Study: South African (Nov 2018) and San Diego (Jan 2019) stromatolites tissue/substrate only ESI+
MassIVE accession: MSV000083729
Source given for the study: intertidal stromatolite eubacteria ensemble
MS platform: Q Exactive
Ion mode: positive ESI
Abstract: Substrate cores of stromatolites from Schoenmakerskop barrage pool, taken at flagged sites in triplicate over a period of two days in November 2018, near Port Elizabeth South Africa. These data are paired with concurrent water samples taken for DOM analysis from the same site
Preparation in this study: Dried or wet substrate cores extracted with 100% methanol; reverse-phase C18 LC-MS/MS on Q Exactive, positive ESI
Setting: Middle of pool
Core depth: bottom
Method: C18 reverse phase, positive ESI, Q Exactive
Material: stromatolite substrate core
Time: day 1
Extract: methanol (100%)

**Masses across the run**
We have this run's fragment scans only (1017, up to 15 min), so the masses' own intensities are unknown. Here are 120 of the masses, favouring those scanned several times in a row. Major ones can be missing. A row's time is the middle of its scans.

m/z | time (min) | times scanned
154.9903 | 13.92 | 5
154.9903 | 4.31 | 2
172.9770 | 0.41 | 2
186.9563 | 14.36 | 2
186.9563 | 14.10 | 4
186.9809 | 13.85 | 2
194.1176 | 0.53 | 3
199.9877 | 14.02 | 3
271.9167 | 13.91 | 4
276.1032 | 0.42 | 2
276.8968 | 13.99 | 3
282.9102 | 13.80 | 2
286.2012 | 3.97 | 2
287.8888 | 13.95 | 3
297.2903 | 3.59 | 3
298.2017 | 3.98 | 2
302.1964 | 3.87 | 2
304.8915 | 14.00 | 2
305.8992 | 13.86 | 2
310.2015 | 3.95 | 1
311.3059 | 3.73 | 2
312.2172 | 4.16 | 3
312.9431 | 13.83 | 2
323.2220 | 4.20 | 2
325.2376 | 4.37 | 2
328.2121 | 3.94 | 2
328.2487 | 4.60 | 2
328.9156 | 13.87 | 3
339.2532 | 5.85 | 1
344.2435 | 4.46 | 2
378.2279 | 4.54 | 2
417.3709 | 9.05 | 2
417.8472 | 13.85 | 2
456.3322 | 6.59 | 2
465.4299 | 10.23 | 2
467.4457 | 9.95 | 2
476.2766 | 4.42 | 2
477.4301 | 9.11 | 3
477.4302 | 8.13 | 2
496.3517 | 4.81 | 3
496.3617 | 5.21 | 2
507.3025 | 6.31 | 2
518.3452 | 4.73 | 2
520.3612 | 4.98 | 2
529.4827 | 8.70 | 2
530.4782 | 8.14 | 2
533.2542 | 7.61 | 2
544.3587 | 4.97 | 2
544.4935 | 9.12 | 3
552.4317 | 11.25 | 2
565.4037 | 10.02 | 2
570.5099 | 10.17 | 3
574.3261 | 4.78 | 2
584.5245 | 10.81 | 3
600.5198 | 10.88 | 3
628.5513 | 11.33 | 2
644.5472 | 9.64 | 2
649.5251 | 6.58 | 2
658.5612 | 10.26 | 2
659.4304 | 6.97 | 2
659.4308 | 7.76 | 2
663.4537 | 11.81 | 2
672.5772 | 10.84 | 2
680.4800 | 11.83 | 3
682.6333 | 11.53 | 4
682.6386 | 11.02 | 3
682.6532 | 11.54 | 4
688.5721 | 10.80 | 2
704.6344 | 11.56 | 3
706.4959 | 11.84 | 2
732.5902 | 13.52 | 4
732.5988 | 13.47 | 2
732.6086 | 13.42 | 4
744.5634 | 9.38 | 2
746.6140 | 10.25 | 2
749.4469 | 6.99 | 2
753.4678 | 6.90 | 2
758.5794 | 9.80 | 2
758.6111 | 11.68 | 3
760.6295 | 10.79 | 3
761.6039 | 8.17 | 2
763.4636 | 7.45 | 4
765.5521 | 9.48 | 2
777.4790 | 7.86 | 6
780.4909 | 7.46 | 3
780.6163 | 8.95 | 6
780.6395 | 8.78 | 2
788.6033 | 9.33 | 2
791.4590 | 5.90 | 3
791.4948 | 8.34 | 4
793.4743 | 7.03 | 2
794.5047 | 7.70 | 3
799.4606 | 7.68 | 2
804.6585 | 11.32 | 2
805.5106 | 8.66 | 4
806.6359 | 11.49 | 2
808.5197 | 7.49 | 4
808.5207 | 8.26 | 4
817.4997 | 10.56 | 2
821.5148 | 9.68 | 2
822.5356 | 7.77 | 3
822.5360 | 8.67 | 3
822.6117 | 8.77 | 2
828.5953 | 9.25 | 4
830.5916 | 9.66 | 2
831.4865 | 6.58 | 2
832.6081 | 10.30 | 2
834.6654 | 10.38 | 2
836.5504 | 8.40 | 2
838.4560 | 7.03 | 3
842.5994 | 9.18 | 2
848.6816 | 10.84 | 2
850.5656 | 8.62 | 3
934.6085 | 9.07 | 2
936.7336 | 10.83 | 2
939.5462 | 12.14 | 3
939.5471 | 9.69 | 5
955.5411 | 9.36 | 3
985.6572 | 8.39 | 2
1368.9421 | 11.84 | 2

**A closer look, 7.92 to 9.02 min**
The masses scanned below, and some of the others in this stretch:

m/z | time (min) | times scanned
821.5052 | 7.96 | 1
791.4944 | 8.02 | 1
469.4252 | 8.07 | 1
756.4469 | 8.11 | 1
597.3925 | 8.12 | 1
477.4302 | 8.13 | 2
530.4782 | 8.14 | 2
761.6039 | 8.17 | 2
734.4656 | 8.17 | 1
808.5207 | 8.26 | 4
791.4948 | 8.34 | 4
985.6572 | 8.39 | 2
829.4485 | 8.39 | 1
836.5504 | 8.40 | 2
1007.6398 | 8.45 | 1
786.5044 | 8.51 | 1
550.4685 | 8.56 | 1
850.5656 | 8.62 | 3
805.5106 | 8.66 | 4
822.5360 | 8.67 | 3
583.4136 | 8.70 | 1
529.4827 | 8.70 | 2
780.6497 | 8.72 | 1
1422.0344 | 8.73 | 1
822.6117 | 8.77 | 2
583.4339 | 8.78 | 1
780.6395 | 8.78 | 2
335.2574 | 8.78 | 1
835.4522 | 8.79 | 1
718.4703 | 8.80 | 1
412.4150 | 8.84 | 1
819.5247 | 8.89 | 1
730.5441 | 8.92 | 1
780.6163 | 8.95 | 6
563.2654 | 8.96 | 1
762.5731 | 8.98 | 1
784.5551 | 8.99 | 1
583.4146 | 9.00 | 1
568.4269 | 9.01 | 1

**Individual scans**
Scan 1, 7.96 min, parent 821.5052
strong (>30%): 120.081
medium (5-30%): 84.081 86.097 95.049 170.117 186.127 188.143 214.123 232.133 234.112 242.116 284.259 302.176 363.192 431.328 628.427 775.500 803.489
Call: Losses from the precursor: CH2O2 to 775.500. By mass alone: 120.081 C8H10N+, 95.049 C6H7O+, 86.097 C5H12N+, 84.081 C5H10N+. Possible markers: 120.081 (phenylalanine immonium). No confident formula. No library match.

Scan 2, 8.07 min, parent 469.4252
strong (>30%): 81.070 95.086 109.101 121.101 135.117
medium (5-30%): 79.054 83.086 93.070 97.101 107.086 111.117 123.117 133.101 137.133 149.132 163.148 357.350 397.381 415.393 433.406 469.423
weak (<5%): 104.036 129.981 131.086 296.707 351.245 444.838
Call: Likely the lipid MG 26:1 (C29H56O4, [M+H]+).
Peak formulas, by exact mass:
469.423 precursor
433.406 C29H53O2+
415.393 C29H51O+
397.381 C29H49+
357.350 C26H45+
163.148 C12H19+
149.132 C11H17+
137.133 C10H17+
135.117 C10H15+
133.101 C10H13+
123.117 C9H15+
121.101 C9H13+
111.117 C8H15+
109.101 C8H13+
107.086 C8H11+
97.101 C7H13+
95.086 C7H11+
93.070 C7H9+
83.086 C6H11+
81.070 C6H9+
79.054 C6H7+

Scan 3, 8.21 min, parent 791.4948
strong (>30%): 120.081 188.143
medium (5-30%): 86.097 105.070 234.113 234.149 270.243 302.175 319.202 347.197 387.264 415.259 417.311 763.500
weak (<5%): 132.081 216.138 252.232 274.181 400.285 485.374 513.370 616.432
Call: Best ion formula, uncertain: C45H67N4O8+.
Peak formulas, by exact mass:
763.500 C44H67N4O7+
513.370 C31H49N2O4+
417.311 C25H41N2O3+
415.259 C24H35N2O4+
400.285 C25H38NO3+
387.264 C23H35N2O3+
347.197 C19H27N2O4+
319.202 C18H27N2O3+
302.175 C18H24NO3+
270.243 C16H32NO2+
234.149 C14H20NO2+
234.113 C13H16NO3+
188.143 C13H18N+
120.081 C8H10N+
105.070 C8H9+
86.097 C5H12N+

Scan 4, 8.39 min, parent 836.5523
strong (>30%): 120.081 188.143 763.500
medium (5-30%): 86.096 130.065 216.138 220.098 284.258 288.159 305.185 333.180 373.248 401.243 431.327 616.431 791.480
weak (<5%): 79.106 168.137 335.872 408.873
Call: By mass alone: 130.065 C9H8N+, 120.081 C8H10N+, 86.096 C5H12N+. Possible markers: 120.081 (phenylalanine immonium), 86.096 (leucine or isoleucine immonium). No confident formula. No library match.

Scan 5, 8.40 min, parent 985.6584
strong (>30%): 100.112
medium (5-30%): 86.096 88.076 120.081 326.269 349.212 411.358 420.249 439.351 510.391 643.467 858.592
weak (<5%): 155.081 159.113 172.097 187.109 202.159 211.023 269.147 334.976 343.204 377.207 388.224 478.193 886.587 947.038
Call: Tentatively CCCCCCCCCCC1OC(=O)C(CC(C)C)N(C)C(=O)C(C(C)C)NC(=O)C(Cc2ccccc2)NC(=O)C(C(C)CC)OC(=O)C(C(C)OC)NC(=O)C(C)NC(=O)C(CC(C)C)NC1=O or a related isomer (C53H88N6O11, [M+H]+).
Peak formulas, by exact mass:
886.587 C48H80N5O10+
858.592 C47H80N5O9+
510.391 C28H52N3O5+
420.249 C22H34N3O5+
411.358 C24H47N2O3+
326.269 C19H36NO3+
159.113 C7H15N2O2+
155.081 C7H11N2O2+
120.081 C8H10N+
100.112 C6H14N+
88.076 C4H10NO+
86.096 C5H12N+
Chance of each structure for C53H88N6O11 [M+H]+:
CCCCCCCCCCC1OC(=O)C(CC(C)C)N(C)C(=O)C(C(C)C)NC(=O)C(Cc2ccccc2)NC(=O)C(C(C)CC)OC(=O)C(C(C)OC)NC(=O)C(C)NC(=O)C(CC(C)C)NC1=O 0.19
other 0.81

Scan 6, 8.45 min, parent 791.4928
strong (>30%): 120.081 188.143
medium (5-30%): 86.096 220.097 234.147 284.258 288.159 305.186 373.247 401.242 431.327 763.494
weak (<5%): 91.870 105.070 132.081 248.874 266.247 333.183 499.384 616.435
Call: Best ion formula, uncertain: C45H67N4O8+.
Peak formulas, by exact mass:
431.327 C26H43N2O3+
401.242 C23H33N2O4+
373.247 C22H33N2O3+
305.186 C17H25N2O3+
288.159 C17H22NO3+
284.258 C17H34NO2+
266.247 C17H32NO+
220.097 C12H14NO3+
188.143 C13H18N+
120.081 C8H10N+
105.070 C8H9+
86.096 C5H12N+

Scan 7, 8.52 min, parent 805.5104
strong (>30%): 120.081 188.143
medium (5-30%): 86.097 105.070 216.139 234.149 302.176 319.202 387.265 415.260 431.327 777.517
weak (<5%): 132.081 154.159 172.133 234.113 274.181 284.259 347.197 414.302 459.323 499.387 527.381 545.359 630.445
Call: Best ion formula, uncertain: C46H69N4O8+.
Peak formulas, by exact mass:
777.517 C45H69N4O7+
527.381 C27H51N4O6+
431.327 C26H43N2O3+
415.260 C24H35N2O4+
387.265 C23H35N2O3+
319.202 C18H27N2O3+
302.176 C18H24NO3+
234.149 C14H20NO2+
234.113 C13H16NO3+
216.139 C14H18NO+
188.143 C13H18N+
132.081 C9H10N+
120.081 C8H10N+
105.070 C8H9+
86.097 C5H12N+

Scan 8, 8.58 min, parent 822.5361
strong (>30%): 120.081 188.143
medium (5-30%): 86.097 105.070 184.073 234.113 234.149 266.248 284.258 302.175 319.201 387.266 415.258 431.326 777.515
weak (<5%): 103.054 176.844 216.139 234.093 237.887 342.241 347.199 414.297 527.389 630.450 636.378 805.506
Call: Losses from the precursor: CH3NO to 777.515. By mass alone: 120.081 C8H10N+, 105.070 C8H9+, 86.097 C5H12N+. Possible markers: 120.081 (phenylalanine immonium). No confident formula. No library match.

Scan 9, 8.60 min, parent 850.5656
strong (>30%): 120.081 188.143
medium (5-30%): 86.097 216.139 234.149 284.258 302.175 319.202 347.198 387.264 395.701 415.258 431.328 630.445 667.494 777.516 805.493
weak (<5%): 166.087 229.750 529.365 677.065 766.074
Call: By mass alone: 120.081 C8H10N+, 86.097 C5H12N+. Possible markers: 120.081 (phenylalanine immonium). No confident formula. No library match.

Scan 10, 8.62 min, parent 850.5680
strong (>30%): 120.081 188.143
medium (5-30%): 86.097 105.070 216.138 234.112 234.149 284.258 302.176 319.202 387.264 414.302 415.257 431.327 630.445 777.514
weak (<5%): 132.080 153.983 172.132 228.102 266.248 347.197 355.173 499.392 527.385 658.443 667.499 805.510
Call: By mass alone: 120.081 C8H10N+, 105.070 C8H9+, 86.097 C5H12N+. Possible markers: 120.081 (phenylalanine immonium). No confident formula. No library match.

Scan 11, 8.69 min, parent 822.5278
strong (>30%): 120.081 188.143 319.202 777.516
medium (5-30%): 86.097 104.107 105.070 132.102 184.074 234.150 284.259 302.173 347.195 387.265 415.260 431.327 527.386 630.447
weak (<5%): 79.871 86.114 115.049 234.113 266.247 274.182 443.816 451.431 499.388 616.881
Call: Best ion formula, uncertain: C50H73NNaO7+. This ion alone may not settle the call.
Peak formulas, by exact mass:
431.327 C29H44NaO+
415.260 C27H36NaO2+
387.265 C26H36NaO+
302.173 C16H25NNaO3+
284.259 C17H34NO2+
266.247 C17H32NO+
234.150 C14H20NO2+
234.113 C13H16NO3+
188.143 C13H18N+
132.102 C6H14NO2+
120.081 C8H10N+
105.070 C8H9+
104.107 C5H14NO+
86.097 C5H12N+

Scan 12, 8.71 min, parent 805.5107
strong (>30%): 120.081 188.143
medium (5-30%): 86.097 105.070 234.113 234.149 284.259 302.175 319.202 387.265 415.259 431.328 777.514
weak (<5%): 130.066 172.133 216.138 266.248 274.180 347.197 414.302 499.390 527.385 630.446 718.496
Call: Best ion formula, uncertain: C46H69N4O8+.
Peak formulas, by exact mass:
777.514 C45H69N4O7+
630.446 C36H60N3O6+
527.385 C32H51N2O4+
431.328 C26H43N2O3+
415.259 C24H35N2O4+
387.265 C23H35N2O3+
347.197 C19H27N2O4+
319.202 C18H27N2O3+
302.175 C18H24NO3+
284.259 C17H34NO2+
234.149 C14H20NO2+
234.113 C13H16NO3+
216.138 C14H18NO+
188.143 C13H18N+
120.081 C8H10N+
105.070 C8H9+
86.097 C5H12N+

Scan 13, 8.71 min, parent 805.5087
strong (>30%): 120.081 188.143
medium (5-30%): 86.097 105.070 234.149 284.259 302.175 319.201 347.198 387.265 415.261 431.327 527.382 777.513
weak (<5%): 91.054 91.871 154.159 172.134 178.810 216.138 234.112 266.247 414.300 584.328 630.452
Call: Best ion formula, uncertain: C46H69N4O8+.
Peak formulas, by exact mass:
777.513 C45H69N4O7+
431.327 C26H43N2O3+
415.261 C24H35N2O4+
387.265 C23H35N2O3+
347.198 C19H27N2O4+
319.201 C18H27N2O3+
302.175 C18H24NO3+
284.259 C17H34NO2+
234.149 C14H20NO2+
234.112 C13H16NO3+
188.143 C13H18N+
120.081 C8H10N+
105.070 C8H9+
86.097 C5H12N+

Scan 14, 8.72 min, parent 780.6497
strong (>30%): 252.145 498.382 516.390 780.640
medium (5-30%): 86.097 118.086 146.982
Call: By mass alone: 118.086 C5H12NO2+, 86.097 C5H12N+. No confident formula. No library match.

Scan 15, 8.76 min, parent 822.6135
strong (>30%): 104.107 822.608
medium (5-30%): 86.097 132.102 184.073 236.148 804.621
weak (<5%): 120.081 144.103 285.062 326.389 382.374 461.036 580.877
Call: By mass alone: 104.107 C5H14NO+, 86.097 C5H12N+. Possible markers: 104.107 (choline). No confident formula. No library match.

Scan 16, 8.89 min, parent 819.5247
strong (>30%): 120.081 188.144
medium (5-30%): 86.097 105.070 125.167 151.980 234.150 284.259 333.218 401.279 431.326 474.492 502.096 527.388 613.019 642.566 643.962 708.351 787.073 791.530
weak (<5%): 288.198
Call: Losses from the precursor: CO to 791.530. By mass alone: 120.081 C8H10N+, 105.070 C8H9+, 86.097 C5H12N+. Possible markers: 120.081 (phenylalanine immonium), 86.097 (leucine or isoleucine immonium). No confident formula. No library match.

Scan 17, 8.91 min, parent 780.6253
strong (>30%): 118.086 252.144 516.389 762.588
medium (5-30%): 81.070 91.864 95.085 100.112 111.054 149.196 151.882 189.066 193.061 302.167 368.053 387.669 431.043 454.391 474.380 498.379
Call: By mass alone: 118.086 C5H12NO2+, 100.112 C6H14N+, 95.085 C7H11+, 81.070 C6H9+. No confident formula. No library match.

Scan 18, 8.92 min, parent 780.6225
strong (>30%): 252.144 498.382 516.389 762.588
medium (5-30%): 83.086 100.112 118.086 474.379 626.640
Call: By mass alone: 118.086 C5H12NO2+, 100.112 C6H14N+, 83.086 C6H11+. No confident formula. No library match.

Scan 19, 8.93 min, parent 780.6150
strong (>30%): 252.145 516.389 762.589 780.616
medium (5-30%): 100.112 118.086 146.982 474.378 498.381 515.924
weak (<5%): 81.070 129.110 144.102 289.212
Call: By mass alone: 144.102 C7H14NO2+, 118.086 C5H12NO2+, 100.112 C6H14N+, 81.070 C6H9+. No confident formula. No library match.

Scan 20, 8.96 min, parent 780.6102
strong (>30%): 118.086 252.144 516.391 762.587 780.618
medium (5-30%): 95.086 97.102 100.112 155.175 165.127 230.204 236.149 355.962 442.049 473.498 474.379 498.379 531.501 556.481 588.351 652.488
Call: By mass alone: 118.086 C5H12NO2+, 100.112 C6H14N+, 97.102 C7H13+, 95.086 C7H11+. No confident formula. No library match.

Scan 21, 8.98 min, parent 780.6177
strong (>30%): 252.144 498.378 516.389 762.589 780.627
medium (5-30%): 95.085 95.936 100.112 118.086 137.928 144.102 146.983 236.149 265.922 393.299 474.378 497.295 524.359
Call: By mass alone: 144.102 C7H14NO2+, 118.086 C5H12NO2+, 100.112 C6H14N+, 95.085 C7H11+. No confident formula. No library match.

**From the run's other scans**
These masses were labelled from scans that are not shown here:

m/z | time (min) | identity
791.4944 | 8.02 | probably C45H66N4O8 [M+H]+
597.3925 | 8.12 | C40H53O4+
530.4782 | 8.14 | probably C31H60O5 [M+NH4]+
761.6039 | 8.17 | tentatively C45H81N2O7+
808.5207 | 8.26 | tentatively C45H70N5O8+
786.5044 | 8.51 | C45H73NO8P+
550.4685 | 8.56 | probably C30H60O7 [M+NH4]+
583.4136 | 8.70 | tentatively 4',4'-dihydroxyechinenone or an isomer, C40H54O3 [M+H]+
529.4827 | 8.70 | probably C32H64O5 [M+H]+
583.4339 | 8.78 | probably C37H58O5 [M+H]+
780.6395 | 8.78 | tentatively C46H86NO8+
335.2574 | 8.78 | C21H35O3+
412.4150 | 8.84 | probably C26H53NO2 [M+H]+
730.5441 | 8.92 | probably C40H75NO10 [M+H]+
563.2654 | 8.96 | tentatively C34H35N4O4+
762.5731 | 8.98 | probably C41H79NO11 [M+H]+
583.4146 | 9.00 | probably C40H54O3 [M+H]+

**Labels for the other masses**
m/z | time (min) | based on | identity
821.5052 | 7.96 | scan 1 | unknown
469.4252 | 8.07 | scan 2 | likely MG 26:1, C29H56O4 [M+H]+
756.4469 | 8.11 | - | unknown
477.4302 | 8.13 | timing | probably [M+H-2H2O]+ of the molecule that gives 530.4782 (C31H60O5)
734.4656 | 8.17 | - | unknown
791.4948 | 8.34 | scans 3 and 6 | tentatively C45H67N4O8+
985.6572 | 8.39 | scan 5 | tentatively CCCCCCCCCCC1OC(=O)C(CC(C)C)N(C)C(=O)C(C(C)C)NC(=O)C(Cc2ccccc2)NC(=O)C(C(C)CC)OC(=O)C(C(C)OC)NC(=O)C(C)NC(=O)C(CC(C)C)NC1=O or an isomer, C53H88N6O11 [M+H]+
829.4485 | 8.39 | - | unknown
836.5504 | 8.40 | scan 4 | unknown
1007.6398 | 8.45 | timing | probably [M+Na]+ of the molecule that gives 985.6572 (C53H88N6O11)
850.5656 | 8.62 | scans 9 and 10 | unknown
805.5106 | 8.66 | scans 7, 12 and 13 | tentatively C46H69N4O8+
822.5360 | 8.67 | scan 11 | tentatively C50H73NNaO7+
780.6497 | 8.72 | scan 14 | unknown
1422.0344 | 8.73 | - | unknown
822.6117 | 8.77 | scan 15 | unknown
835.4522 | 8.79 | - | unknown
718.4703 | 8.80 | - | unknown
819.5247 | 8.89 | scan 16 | unknown
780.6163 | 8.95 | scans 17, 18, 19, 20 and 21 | unknown
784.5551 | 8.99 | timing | probably [M+Na]+ of the molecule that gives 762.5731 (C41H79NO11)
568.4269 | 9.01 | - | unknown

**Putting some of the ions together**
- At 8.14 min, 2 masses probably come from one molecule, C31H60O5: 530.4782 [M+NH4]+ and 477.4302 [M+H-2H2O]+.
- At 8.39 min, 2 masses probably come from one molecule, tentatively CCCCCCCCCCC1OC(=O)C(CC(C)C)N(C)C(=O)C(C(C)C)NC(=O)C(Cc2ccccc2)NC(=O)C(C(C)CC)OC(=O)C(C(C)OC)NC(=O)C(C)NC(=O)C(CC(C)C)NC1=O or an isomer (C53H88N6O11): 985.6572 [M+H]+ and 1007.6398 [M+Na]+.
- At 8.98 min, 2 masses probably come from one molecule, C41H79NO11: 762.5731 [M+H]+ and 784.5551 [M+Na]+.